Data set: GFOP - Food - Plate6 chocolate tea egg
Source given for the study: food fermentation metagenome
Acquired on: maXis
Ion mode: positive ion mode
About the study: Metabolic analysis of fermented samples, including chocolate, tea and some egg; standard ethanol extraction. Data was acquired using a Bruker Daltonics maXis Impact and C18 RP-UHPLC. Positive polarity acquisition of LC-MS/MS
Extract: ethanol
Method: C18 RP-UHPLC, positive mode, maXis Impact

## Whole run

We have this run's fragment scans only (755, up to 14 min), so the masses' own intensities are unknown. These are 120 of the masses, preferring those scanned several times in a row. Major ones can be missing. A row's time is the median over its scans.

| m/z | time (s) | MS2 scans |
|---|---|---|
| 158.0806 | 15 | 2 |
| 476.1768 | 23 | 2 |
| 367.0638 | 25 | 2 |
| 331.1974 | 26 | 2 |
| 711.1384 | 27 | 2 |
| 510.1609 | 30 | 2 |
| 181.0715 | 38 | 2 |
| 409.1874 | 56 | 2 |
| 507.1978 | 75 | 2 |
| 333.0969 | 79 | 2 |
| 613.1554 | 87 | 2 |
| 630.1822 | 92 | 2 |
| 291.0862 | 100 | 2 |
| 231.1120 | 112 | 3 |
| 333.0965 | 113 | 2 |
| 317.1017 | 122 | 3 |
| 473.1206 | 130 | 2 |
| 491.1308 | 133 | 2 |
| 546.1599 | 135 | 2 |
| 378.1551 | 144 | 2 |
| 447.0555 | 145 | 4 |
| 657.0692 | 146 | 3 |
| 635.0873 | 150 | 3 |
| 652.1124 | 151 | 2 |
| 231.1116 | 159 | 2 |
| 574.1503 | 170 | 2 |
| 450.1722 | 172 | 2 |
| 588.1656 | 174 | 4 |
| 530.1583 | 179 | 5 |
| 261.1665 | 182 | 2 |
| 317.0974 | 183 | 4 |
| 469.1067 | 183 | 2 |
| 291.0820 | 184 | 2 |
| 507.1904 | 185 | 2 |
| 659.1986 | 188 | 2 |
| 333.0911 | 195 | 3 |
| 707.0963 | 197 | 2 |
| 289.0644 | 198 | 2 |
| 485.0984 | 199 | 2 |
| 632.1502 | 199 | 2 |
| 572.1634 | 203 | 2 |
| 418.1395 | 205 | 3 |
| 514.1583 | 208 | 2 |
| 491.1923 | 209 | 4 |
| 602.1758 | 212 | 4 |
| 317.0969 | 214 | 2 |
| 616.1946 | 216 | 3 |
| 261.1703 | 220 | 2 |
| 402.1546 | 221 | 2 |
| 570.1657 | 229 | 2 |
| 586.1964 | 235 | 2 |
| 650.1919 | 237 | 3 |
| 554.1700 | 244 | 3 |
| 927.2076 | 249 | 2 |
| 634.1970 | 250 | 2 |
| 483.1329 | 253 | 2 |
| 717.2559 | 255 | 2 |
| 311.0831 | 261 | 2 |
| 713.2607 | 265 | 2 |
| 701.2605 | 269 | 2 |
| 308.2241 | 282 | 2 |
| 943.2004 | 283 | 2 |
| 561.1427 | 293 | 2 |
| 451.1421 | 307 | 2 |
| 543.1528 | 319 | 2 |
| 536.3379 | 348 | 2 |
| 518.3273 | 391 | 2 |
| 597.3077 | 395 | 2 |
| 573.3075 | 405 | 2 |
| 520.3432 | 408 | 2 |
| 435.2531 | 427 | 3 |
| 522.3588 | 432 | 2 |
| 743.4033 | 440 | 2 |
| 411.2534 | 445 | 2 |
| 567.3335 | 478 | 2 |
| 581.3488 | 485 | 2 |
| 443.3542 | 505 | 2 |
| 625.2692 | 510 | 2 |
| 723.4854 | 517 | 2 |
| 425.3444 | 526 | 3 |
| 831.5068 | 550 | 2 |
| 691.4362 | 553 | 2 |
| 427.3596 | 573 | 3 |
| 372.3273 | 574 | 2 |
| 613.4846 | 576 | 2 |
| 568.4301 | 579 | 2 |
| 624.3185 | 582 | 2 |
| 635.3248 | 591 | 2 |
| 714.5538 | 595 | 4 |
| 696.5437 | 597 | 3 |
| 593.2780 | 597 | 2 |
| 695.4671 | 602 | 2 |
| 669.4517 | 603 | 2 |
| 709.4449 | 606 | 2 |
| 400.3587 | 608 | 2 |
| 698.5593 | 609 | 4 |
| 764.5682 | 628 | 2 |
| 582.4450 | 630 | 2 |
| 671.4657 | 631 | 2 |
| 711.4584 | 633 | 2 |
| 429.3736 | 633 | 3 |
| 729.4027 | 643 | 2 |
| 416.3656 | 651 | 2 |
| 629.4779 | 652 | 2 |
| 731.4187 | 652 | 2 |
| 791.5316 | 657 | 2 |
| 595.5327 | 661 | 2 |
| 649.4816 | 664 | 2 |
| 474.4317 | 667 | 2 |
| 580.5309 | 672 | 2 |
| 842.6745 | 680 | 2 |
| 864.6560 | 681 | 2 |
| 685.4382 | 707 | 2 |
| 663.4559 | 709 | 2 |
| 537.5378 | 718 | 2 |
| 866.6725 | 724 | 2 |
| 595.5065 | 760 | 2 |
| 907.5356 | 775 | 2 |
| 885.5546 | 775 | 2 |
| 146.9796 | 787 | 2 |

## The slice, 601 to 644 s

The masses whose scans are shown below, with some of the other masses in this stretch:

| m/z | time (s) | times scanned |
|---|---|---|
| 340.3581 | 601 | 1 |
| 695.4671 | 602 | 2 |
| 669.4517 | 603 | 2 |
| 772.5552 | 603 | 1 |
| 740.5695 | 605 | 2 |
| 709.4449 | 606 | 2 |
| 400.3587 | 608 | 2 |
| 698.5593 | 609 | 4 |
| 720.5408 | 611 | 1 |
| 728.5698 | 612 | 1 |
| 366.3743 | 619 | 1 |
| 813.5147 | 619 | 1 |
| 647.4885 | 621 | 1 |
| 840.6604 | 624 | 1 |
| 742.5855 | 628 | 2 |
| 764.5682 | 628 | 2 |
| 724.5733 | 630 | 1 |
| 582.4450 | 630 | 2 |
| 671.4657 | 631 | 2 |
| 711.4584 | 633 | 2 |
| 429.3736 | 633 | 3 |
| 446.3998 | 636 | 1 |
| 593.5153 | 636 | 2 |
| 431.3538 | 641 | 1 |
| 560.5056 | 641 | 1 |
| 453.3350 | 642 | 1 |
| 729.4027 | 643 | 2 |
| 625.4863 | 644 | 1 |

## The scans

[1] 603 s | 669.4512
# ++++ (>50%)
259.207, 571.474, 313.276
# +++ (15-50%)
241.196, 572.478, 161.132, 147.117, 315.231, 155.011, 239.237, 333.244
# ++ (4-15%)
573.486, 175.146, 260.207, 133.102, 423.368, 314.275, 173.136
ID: Likely formula C37H65O8P ([M+H]+, ion C37H66O8P+). (p = 0.98). Class: Glycerophospholipids.
Peak formulas, by exact mass: 133.102 = C10H13+ | 147.117 = C11H15+ | 161.132 = C12H17+ | 175.146 = C13H19+ | 239.237 = C16H31O+ | 241.196 = C18H25+ | 259.207 = C18H27O+ | 313.276 = C19H37O3+ | 315.231 = C21H31O2+ | 333.244 = C21H33O3+ | 571.474 = C37H63O4+ (H3PO4 lost) | 573.486 = C37H65O4+ (HO4P lost)

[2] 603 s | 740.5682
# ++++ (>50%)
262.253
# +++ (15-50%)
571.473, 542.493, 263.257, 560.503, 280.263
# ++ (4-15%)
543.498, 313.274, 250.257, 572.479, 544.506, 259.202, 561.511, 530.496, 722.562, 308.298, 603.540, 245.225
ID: Likely formula C42H77NO9 ([M+H]+, ion C42H78NO9+). (p = 0.94).
Peak formulas, by exact mass: 245.225 = C18H29+ | 259.202 = C18H27O+ | 262.253 = C18H32N+ | 280.263 = C18H34NO+ | 313.274 = C19H37O3+ | 530.496 = C35H64NO2+ | 542.493 = C36H64NO2+ | 544.506 = C36H66NO2+ | 560.503 = C36H66NO3+ | 561.511 = C33H69O6+ | 603.540 = C39H71O4+ | 722.562 = C42H76NO8+ (H2O lost)

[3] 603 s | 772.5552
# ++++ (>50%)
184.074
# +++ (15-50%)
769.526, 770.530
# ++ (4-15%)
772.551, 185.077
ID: Probably PC 34:3;O, C42H78NO9P, as [M+H]+. (p = 0.77)

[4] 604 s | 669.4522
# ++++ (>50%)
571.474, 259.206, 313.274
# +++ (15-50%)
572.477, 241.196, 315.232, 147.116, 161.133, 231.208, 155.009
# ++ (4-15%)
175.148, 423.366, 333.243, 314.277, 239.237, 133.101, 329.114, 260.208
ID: Likely formula C37H65O8P ([M+H]+, ion C37H66O8P+). (p = 0.98). Class: Glycerophospholipids.
Peak formulas, by exact mass: 133.101 = C10H13+ | 147.116 = C11H15+ | 155.009 = C3H8O5P+ | 161.133 = C12H17+ | 175.148 = C13H19+ | 231.208 = C17H27+ | 239.237 = C16H31O+ | 241.196 = C18H25+ | 259.206 = C18H27O+ | 313.274 = C19H37O3+ | 315.232 = C21H31O2+ | 333.243 = C21H33O3+ | 571.474 = C37H63O4+ (H3PO4 lost)

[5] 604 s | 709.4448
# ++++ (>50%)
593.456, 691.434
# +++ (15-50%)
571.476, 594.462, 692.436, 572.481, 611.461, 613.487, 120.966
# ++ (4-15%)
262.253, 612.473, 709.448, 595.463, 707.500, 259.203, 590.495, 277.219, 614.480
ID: Best ion formula, uncertain: C37H67NaO9P+.

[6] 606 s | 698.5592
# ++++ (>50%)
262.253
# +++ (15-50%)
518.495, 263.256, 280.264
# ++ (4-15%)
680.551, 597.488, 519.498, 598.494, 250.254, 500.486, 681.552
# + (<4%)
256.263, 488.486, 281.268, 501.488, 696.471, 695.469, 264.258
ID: Likely formula C40H75NO8 ([M+H]+, ion C40H76NO8+). (p = 0.92). Class: Sphingolipids. This scan alone may not settle the call.
Peak formulas, by exact mass: 250.254 = C17H32N+ | 262.253 = C18H32N+ | 280.264 = C18H34NO+ | 500.486 = C34H62NO+ | 518.495 = C34H64NO2+ | 597.488 = C39H65O4+ | 680.551 = C40H74NO7+ (H2O lost)

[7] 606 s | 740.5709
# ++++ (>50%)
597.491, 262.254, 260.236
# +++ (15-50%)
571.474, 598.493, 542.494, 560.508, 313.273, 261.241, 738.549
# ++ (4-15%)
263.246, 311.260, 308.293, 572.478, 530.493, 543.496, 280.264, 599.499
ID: Likely formula C42H77NO9 ([M+H]+, ion C42H78NO9+). (p = 0.94).
Peak formulas, by exact mass: 260.236 = C18H30N+ | 262.254 = C18H32N+ | 280.264 = C18H34NO+ | 308.293 = C20H38NO+ | 313.273 = C19H37O3+ | 530.493 = C35H64NO2+ | 542.494 = C36H64NO2+ | 560.508 = C36H66NO3+ | 597.491 = C39H65O4+

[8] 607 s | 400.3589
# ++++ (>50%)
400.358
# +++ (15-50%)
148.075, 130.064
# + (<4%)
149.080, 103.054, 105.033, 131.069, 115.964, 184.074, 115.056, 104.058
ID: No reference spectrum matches. Tentative formulas, best first: C27H46NO+ 0.80. The first would be C27H45NO as [M+H]+. Under C27H46NO+: assigned ions: 148.075 C9H10NO+, 130.064 C9H8N+, 105.033 C7H5O+, 103.054 C8H7+.

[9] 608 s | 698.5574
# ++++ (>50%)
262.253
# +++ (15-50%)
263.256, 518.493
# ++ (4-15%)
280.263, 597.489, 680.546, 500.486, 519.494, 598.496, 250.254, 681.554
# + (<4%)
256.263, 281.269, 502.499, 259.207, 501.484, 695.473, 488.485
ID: Likely formula C40H75NO8 ([M+H]+, ion C40H76NO8+). (p = 0.99). Class: Sphingolipids.
Peak formulas, by exact mass: 250.254 = C17H32N+ | 262.253 = C18H32N+ | 280.263 = C18H34NO+ | 500.486 = C34H62NO+ | 518.493 = C34H64NO2+ | 597.489 = C39H65O4+ | 680.546 = C40H74NO7+ (H2O lost)

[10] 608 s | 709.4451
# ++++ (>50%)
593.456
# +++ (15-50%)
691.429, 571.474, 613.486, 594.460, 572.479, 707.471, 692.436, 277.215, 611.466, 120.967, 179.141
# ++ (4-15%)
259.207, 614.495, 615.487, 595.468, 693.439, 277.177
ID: Best ion formula, uncertain: C37H67NaO9P+. (p = 0.52).
Peak formulas, by exact mass: 120.967 = C2H2O4P+ | 259.207 = C18H27O+ | 571.474 = C35H64NaO4+ | 611.466 = C37H64NaO5+ (H3PO4 lost) | 613.486 = C37H66NaO5+ (HO4P lost) | 691.429 = C37H65NaO8P+ (H2O lost)

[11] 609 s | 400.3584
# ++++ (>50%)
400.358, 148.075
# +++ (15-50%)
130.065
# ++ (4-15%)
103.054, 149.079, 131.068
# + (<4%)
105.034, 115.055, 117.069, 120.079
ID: Formula C27H45NO ([M+H]+), rings plus double bonds: 6. No structure assigned.
Peak formulas, by exact mass: 103.054 = C8H7+ | 105.034 = C7H5O+ | 115.055 = C9H7+ | 130.065 = C9H8N+ | 148.075 = C9H10NO+ | 400.358 = C27H46NO+ (precursor)

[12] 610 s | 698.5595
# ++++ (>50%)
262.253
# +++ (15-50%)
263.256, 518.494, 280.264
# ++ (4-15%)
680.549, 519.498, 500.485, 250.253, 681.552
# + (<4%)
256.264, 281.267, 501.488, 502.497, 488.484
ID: Likely formula C40H75NO8 ([M+H]+, ion C40H76NO8+). (p = 0.99). Class: Sphingolipids.
Peak formulas, by exact mass: 250.253 = C17H32N+ | 262.253 = C18H32N+ | 280.264 = C18H34NO+ | 500.485 = C34H62NO+ | 518.494 = C34H64NO2+ | 680.549 = C40H74NO7+ (H2O lost)

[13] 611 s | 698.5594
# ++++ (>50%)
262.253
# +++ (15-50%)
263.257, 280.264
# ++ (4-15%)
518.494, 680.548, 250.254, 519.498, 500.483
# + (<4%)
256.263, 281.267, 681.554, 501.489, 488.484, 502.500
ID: Likely formula C40H75NO8 ([M+H]+, ion C40H76NO8+). (p = 0.99). Class: Sphingolipids.
Peak formulas, by exact mass: 250.254 = C17H32N+ | 262.253 = C18H32N+ | 280.264 = C18H34NO+ | 500.483 = C34H62NO+ | 518.494 = C34H64NO2+ | 680.548 = C40H74NO7+ (H2O lost)

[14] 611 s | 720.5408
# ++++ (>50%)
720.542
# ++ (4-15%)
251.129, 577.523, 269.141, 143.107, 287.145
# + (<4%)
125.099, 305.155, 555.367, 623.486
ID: Appears at about the same time as scan 6, and together they fit one molecule, C40H75NO8, as [M+H]+ there and [M+Na]+ here. [M+Na]+ of HexCer 34:2;O2, C40H75NO8. This ion alone may not settle the call. (p = 0.91).
Peak formulas, by exact mass: 143.107 = C8H15O2+ | 577.523 = C37H69O4+ | 720.542 = C40H75NNaO8+ (precursor)

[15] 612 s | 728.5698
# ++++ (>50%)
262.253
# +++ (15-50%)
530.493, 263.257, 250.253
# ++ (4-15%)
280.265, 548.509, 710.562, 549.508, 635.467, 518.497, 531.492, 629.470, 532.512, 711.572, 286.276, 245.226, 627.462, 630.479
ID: Likely formula C41H77NO9 ([M+H]+, ion C41H78NO9+). (p = 0.98). Class: Sphingolipids.
Peak formulas, by exact mass: 245.226 = C18H29+ | 250.253 = C17H32N+ | 262.253 = C18H32N+ | 280.265 = C18H34NO+ | 286.276 = C17H36NO2+ | 518.497 = C34H64NO2+ | 530.493 = C35H64NO2+ | 532.512 = C35H66NO2+ | 629.470 = C39H65O6+ | 630.479 = C38H64NO6+ | 710.562 = C41H76NO8+ (H2O lost)

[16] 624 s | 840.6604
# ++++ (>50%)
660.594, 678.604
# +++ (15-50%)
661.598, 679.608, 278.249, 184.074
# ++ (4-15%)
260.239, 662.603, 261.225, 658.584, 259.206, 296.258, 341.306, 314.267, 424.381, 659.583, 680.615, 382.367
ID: Likely formula C48H89NO10 ([M+H]+, ion C48H90NO10+). (p = 0.76). Class: Sphingolipids.
Peak formulas, by exact mass: 259.206 = C18H27O+ | 260.239 = C18H30N+ | 278.249 = C18H32NO+ | 296.258 = C18H34NO2+ | 314.267 = C18H36NO3+ | 341.306 = C21H41O3+ | 382.367 = C24H48NO2+ | 424.381 = C26H50NO3+ | 659.583 = C39H79O7+ | 660.594 = C42H78NO4+ | 678.604 = C42H80NO5+ | 680.615 = C42H82NO5+

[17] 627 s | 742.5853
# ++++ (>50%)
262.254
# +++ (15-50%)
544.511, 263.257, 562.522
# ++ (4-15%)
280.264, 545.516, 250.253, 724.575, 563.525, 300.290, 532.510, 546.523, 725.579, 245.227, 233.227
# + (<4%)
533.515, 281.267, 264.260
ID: Likely formula C42H79NO9 ([M+H]+, ion C42H80NO9+). (p = 1.00). Class: Sphingolipids.
Peak formulas, by exact mass: 233.227 = C17H29+ | 245.227 = C18H29+ | 250.253 = C17H32N+ | 262.254 = C18H32N+ | 280.264 = C18H34NO+ | 300.290 = C18H38NO2+ | 532.510 = C35H66NO2+ | 544.511 = C36H66NO2+ | 546.523 = C36H68NO2+ | 562.522 = C36H68NO3+ | 724.575 = C42H78NO8+ (H2O lost)

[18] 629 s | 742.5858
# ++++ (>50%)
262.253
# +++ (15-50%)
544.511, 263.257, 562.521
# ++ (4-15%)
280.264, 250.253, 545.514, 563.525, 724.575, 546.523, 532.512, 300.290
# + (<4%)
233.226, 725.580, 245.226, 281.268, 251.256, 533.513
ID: Likely formula C42H79NO9 ([M+H]+, ion C42H80NO9+). (p = 1.00). Class: Sphingolipids.
Peak formulas, by exact mass: 250.253 = C17H32N+ | 262.253 = C18H32N+ | 280.264 = C18H34NO+ | 300.290 = C18H38NO2+ | 532.512 = C35H66NO2+ | 544.511 = C36H66NO2+ | 546.523 = C36H68NO2+ | 562.521 = C36H68NO3+ | 724.575 = C42H78NO8+ (H2O lost)

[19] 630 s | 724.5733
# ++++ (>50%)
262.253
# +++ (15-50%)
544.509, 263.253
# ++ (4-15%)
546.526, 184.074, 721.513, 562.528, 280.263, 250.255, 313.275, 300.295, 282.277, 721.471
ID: Elutes with scan 17, and the two masses fit one molecule, C42H79NO9, as [M+H]+ there and [M+H-H2O]+ here. Going by this scan only: Tentatively the lipid HexCer 36:3;O2 (C42H77NO8, [M+H]+). (p = 0.62).
Peak formulas, by exact mass: 250.255 = C17H32N+ | 262.253 = C18H32N+ | 280.263 = C18H34NO+ | 282.277 = C18H36NO+ | 313.275 = C19H37O3+ | 544.509 = C36H66NO2+ | 546.526 = C36H68NO2+ | 562.528 = C40H68N+

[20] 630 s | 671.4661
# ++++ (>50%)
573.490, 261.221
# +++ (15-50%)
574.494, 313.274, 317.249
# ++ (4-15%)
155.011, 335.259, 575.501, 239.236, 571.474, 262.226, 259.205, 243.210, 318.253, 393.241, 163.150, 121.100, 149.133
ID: Likely formula C37H67O8P ([M+H]+, ion C37H68O8P+). (p = 0.96). Class: Glycerophospholipids.
Peak formulas, by exact mass: 121.100 = C9H13+ | 149.133 = C11H17+ | 239.236 = C16H31O+ | 243.210 = C18H27+ | 259.205 = C18H27O+ | 261.221 = C18H29O+ | 313.274 = C19H37O3+ | 317.249 = C21H33O2+ | 335.259 = C21H35O3+ | 393.241 = C19H38O6P+ | 571.474 = C37H63O4+ | 573.490 = C37H65O4+ (H3PO4 lost) | 575.501 = C37H67O4+ (HO4P lost)

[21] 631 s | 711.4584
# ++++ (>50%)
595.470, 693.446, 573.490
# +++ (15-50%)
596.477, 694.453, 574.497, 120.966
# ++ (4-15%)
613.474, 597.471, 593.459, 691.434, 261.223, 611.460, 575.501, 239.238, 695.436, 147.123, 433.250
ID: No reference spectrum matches. Formula: undetermined. Losses from the precursor: H2O to 693.446, H3PO4 to 613.474.

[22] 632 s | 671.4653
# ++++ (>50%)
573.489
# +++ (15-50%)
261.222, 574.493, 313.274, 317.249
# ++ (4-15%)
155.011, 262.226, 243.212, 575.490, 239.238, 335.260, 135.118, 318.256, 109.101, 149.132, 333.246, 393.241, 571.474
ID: Likely formula C37H67O8P ([M+H]+, ion C37H68O8P+). (p = 0.96). Class: Glycerophospholipids.
Peak formulas, by exact mass: 109.101 = C8H13+ | 135.118 = C10H15+ | 149.132 = C11H17+ | 239.238 = C16H31O+ | 243.212 = C18H27+ | 261.222 = C18H29O+ | 313.274 = C19H37O3+ | 317.249 = C21H33O2+ | 335.260 = C21H35O3+ | 393.241 = C19H38O6P+ | 571.474 = C37H63O4+ | 573.489 = C37H65O4+ (H3PO4 lost)

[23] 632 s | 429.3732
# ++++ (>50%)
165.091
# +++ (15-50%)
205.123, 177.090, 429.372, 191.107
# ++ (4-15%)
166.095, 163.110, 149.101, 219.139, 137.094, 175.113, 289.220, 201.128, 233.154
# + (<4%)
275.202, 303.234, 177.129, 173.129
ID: Composition C29H49O2+; not identified further. (p = 0.99). Class: Prenol lipids.
Peak formulas, by exact mass: 137.094 = C9H13O+ | 163.110 = C11H15O+ | 165.091 = C10H13O2+ | 175.113 = C12H15O+ | 177.090 = C11H13O2+ | 191.107 = C12H15O2+ | 201.128 = C14H17O+ | 205.123 = C13H17O2+ | 219.139 = C14H19O2+ | 233.154 = C15H21O2+ | 429.372 = C29H49O2+ (precursor)
Chance of each structure: Cc1c(C)c2c(c(C)c1O)C=CC(C)(CCCC(C)CCCC(C)CCCC(C)C)O2 as [M+H]+ (0.12) | Tocopherylquinone, CC1=C(C)C(=O)C(CCC(C)(O)CCCC(C)CCCC(C)CCCC(C)C)=C(C)C1=O as [M+H-H2O]+ (0.09) | Cc1c(C)c2c(c(C)c1O)CCC(C)(CCCC(C)CCCC(C)CCCC(C)(C)O)O2 as [M+H-H2O]+ (0.04) | 13-hydroxy-alpha-tocopherol, Cc1c(C)c2c(c(C)c1O)CCC(C)(CCCC(C)CCCC(C)CCCC(C)CO)O2 as [M+H-H2O]+ (0.03) | something else (0.72)

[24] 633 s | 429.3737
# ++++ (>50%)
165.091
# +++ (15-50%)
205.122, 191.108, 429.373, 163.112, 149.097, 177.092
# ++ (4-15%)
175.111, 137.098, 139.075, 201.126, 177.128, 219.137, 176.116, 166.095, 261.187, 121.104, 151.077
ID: Composition C29H49O2+; not identified further. (p = 0.98). Class: Prenol lipids.
Peak formulas, by exact mass: 139.075 = C8H11O2+ | 149.097 = C10H13O+ | 163.112 = C11H15O+ | 165.091 = C10H13O2+ | 175.111 = C12H15O+ | 177.092 = C11H13O2+ | 177.128 = C12H17O+ | 191.108 = C12H15O2+ | 201.126 = C14H17O+ | 205.122 = C13H17O2+ | 219.137 = C14H19O2+ | 261.187 = C17H25O2+ | 429.373 = C29H49O2+ (precursor)
Chance of each structure for C29H48O2 [M+H]+: Cc1c(C)c2c(c(C)c1O)CCC(C)(C=CCC(C)CCCC(C)CCCC(C)C)O2 (0.26) | something else (0.74)

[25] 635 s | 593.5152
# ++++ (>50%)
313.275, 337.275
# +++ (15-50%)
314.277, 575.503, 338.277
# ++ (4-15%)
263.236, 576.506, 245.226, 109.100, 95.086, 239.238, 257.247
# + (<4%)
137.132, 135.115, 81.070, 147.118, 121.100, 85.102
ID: Best ion formula, uncertain: C37H69O5+.
Peak formulas, by exact mass: 95.086 = C7H11+ | 109.100 = C8H13+ | 239.238 = C16H31O+ | 245.226 = C18H29+ | 257.247 = C16H33O2+ | 263.236 = C18H31O+ | 313.275 = C19H37O3+ | 337.275 = C21H37O3+ | 575.503 = C37H67O4+ (H2O lost)

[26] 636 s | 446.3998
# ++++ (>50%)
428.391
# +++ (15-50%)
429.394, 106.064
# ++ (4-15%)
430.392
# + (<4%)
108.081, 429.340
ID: Likely formula C29H51NO2 ([M+H]+, ion C29H52NO2+). (p = 0.79).
Peak formulas, by exact mass: 106.064 = C7H8N+ | 428.391 = C29H50NO+ (H2O lost)

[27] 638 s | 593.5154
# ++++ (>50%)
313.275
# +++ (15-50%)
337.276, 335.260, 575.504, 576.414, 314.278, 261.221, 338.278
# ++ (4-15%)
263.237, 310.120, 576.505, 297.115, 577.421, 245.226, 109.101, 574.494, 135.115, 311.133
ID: Likely formula C37H68O5 ([M+H]+, ion C37H69O5+). (p = 0.94). Class: Glycerolipids.
Peak formulas, by exact mass: 109.101 = C8H13+ | 135.115 = C10H15+ | 245.226 = C18H29+ | 261.221 = C18H29O+ | 263.237 = C18H31O+ | 313.275 = C19H37O3+ | 335.260 = C21H35O3+ | 337.276 = C21H37O3+ | 575.504 = C37H67O4+ (H2O lost)

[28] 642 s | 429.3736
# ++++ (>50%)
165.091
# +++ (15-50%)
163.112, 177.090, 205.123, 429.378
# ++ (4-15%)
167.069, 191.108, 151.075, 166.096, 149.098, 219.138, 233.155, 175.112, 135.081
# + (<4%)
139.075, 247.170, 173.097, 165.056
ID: Composition C29H49O2+; not identified further. (p = 0.99). Class: Prenol lipids.
Peak formulas, by exact mass: 135.081 = C9H11O+ | 151.075 = C9H11O2+ | 163.112 = C11H15O+ | 165.091 = C10H13O2+ | 175.112 = C12H15O+ | 177.090 = C11H13O2+ | 191.108 = C12H15O2+ | 205.123 = C13H17O2+ | 219.138 = C14H19O2+ | 233.155 = C15H21O2+
Chance of each structure: Cc1c(C)c2c(c(C)c1O)C=CC(C)(CCCC(C)CCCC(C)CCCC(C)C)O2 as [M+H]+ (0.12) | Tocopherylquinone, CC1=C(C)C(=O)C(CCC(C)(O)CCCC(C)CCCC(C)CCCC(C)C)=C(C)C1=O as [M+H-H2O]+ (0.09) | Cc1c(C)c2c(c(C)c1O)CCC(C)(CCCC(C)CCCC(C)CCCC(C)(C)O)O2 as [M+H-H2O]+ (0.04) | 13-hydroxy-alpha-tocopherol, Cc1c(C)c2c(c(C)c1O)CCC(C)(CCCC(C)CCCC(C)CCCC(C)CO)O2 as [M+H-H2O]+ (0.03) | something else (0.72)

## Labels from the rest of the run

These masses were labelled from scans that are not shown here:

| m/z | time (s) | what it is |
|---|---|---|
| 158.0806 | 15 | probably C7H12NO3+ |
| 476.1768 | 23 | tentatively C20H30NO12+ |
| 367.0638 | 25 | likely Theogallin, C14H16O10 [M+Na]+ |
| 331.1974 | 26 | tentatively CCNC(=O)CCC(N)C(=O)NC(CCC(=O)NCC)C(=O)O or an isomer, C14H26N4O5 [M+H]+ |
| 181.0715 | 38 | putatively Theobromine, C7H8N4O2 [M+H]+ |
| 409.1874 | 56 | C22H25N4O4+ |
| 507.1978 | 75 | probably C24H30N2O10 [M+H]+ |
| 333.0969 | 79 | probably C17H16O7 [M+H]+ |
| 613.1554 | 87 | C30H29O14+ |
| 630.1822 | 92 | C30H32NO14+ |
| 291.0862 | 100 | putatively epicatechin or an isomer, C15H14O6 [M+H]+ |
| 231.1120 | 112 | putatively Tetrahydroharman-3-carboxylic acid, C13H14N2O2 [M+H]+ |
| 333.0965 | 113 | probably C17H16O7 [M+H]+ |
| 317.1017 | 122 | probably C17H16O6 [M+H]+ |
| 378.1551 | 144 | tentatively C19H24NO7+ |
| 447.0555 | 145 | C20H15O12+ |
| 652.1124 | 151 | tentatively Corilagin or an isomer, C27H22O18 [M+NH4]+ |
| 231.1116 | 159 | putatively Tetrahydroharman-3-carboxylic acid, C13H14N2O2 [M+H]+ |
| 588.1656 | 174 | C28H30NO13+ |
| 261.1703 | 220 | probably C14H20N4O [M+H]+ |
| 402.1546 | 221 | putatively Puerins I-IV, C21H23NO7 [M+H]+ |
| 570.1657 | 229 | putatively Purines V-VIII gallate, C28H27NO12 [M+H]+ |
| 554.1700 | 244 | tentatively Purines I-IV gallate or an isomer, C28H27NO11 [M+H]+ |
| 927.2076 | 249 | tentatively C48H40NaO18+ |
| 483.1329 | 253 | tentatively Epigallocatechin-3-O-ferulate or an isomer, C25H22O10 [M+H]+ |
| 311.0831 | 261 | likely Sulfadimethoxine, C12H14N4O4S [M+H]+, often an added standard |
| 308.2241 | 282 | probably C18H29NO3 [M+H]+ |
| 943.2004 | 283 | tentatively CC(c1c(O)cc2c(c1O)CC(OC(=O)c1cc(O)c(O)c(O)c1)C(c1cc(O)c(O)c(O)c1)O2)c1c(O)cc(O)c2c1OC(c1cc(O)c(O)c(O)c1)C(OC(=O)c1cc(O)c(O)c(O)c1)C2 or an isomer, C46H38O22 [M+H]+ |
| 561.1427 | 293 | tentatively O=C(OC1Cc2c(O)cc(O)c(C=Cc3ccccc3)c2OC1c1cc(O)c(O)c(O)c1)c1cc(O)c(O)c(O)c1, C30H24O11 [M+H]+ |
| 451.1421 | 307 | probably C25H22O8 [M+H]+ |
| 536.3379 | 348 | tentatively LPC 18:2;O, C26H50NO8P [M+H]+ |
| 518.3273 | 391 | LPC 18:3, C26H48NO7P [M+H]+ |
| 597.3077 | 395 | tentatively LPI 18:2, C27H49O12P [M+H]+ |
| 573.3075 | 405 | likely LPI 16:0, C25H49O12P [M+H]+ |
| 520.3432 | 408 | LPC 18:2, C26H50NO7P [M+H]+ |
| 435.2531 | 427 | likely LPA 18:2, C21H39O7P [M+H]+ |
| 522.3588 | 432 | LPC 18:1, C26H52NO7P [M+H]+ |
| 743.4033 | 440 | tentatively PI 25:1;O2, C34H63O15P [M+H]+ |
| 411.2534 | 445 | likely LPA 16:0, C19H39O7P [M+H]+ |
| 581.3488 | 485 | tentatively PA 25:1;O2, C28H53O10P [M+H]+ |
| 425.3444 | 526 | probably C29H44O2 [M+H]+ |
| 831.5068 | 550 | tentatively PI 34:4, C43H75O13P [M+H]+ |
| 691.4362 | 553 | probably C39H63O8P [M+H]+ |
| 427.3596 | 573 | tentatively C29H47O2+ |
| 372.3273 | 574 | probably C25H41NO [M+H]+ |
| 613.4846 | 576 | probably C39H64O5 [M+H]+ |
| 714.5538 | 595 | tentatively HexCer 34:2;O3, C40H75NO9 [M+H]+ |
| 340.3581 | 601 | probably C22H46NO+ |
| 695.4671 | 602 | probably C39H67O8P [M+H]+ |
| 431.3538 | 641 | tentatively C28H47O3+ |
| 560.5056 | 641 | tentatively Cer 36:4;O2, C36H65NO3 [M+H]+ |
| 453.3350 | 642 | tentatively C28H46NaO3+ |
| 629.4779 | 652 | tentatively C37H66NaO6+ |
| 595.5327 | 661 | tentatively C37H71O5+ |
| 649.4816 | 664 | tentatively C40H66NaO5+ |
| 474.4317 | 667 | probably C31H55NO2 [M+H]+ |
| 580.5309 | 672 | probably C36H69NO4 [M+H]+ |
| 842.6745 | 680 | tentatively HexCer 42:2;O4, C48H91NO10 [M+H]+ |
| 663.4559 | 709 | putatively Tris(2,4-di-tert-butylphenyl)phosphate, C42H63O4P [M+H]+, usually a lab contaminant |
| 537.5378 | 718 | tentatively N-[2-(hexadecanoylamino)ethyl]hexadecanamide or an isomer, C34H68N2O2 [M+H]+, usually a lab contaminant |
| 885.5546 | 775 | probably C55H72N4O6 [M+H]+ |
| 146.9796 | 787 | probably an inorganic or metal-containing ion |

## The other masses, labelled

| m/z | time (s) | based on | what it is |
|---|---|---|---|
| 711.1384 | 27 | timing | probably [2M+Na]+ of the molecule that gives 367.0638 (likely Theogallin) |
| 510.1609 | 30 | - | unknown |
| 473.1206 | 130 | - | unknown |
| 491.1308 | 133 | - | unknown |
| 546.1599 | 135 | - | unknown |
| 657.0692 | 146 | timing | probably [M+Na]+ of the molecule that gives 652.1124 (tentatively Corilagin or an isomer) |
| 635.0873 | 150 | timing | probably [M+H]+ of the molecule that gives 652.1124 (tentatively Corilagin or an isomer) |
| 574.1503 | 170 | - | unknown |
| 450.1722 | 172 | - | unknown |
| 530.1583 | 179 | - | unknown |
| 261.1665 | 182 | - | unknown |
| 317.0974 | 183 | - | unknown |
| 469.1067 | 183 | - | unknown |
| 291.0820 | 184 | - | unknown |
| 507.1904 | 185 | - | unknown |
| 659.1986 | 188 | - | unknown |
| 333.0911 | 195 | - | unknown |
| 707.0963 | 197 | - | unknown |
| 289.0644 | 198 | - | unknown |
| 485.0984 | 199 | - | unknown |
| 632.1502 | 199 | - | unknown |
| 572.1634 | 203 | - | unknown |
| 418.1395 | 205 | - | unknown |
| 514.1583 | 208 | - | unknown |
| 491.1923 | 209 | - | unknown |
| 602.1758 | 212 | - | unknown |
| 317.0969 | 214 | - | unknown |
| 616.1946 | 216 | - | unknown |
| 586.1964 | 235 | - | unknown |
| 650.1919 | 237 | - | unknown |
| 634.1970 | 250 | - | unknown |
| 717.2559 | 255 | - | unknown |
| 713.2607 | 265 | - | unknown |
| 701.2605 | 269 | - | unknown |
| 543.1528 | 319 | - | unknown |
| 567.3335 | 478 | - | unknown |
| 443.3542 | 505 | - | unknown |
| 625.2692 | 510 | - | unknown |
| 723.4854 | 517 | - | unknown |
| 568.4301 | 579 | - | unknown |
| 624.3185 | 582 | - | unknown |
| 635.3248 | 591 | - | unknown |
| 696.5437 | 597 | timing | probably [M+H-H2O]+ of the molecule that gives 714.5538 (tentatively HexCer 34:2;O3) |
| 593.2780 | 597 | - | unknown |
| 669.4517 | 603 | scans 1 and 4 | probably C37H65O8P [M+H]+ |
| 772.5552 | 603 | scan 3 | likely PC 34:3;O, C42H78NO9P [M+H]+ |
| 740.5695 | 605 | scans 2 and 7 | probably C42H77NO9 [M+H]+ |
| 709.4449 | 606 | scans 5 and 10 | tentatively C37H67NaO9P+ |
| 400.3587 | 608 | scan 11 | probably C27H45NO [M+H]+ |
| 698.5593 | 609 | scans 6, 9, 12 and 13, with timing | probably [M+H]+ of the molecule that gives 720.5408 (likely HexCer 34:2;O2) |
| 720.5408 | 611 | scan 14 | likely HexCer 34:2;O2, C40H75NO8 [M+Na]+ |
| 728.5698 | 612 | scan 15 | probably C41H77NO9 [M+H]+ |
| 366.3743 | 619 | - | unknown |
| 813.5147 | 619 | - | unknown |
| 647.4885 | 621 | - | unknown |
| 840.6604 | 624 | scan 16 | probably C48H89NO10 [M+H]+ |
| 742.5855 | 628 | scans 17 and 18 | probably C42H79NO9 [M+H]+ |
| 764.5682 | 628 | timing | probably [M+Na]+ of the molecule that gives 742.5855 (C42H79NO9) |
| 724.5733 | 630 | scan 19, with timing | tentatively HexCer 36:3;O2, C42H77NO8 [M+H]+, though it may just be [M+H-H2O]+ of the molecule that gives 742.5855 (C42H79NO9) |
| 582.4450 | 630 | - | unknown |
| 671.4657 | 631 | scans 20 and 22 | probably C37H67O8P [M+H]+ |
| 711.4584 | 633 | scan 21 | unknown |
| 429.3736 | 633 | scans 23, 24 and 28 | C29H49O2+ |
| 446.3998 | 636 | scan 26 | probably C29H51NO2 [M+H]+ |
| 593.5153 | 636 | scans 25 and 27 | probably C37H68O5 [M+H]+ |
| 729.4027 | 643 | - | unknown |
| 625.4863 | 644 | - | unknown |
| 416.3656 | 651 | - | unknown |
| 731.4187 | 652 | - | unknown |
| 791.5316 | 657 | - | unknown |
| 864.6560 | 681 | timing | probably [M+Na]+ of the molecule that gives 842.6745 (tentatively HexCer 42:2;O4) |
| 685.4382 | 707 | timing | probably [M+Na]+ of the molecule that gives 663.4559 (putatively Tris(2,4-di-tert-butylphenyl)phosphate), usually a lab contaminant |
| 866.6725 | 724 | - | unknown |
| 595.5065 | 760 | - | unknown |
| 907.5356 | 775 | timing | probably [M+Na]+ of the molecule that gives 885.5546 (C55H72N4O6) |

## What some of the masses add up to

- At 25 s, 2 masses probably come from one molecule, likely Theogallin (C14H16O10): 367.0638 [M+Na]+ and 711.1384 [2M+Na]+.
- At 151 s, 3 masses probably come from one molecule, tentatively Corilagin or an isomer (C27H22O18): 652.1124 [M+NH4]+, 635.0873 [M+H]+ and 657.0692 [M+Na]+.
- At 595 s, 2 masses probably come from one molecule, tentatively HexCer 34:2;O3 (C40H75NO9): 714.5538 [M+H]+ and 696.5437 [M+H-H2O]+.
- At 611 s, 2 masses probably come from one molecule, likely HexCer 34:2;O2 (C40H75NO8): 720.5408 [M+Na]+ and 698.5593 [M+H]+.
- At 628 s, 2 masses probably come from one molecule, C42H79NO9: 742.5855 [M+H]+ and 764.5682 [M+Na]+.
- At 680 s, 2 masses probably come from one molecule, tentatively HexCer 42:2;O4 (C48H91NO10): 842.6745 [M+H]+ and 864.6560 [M+Na]+.
- At 709 s, 2 masses probably come from one molecule, putatively Tris(2,4-di-tert-butylphenyl)phosphate (C42H63O4P), usually a lab contaminant: 663.4559 [M+H]+ and 685.4382 [M+Na]+.
- At 775 s, 2 masses probably come from one molecule, C55H72N4O6: 885.5546 [M+H]+ and 907.5356 [M+Na]+.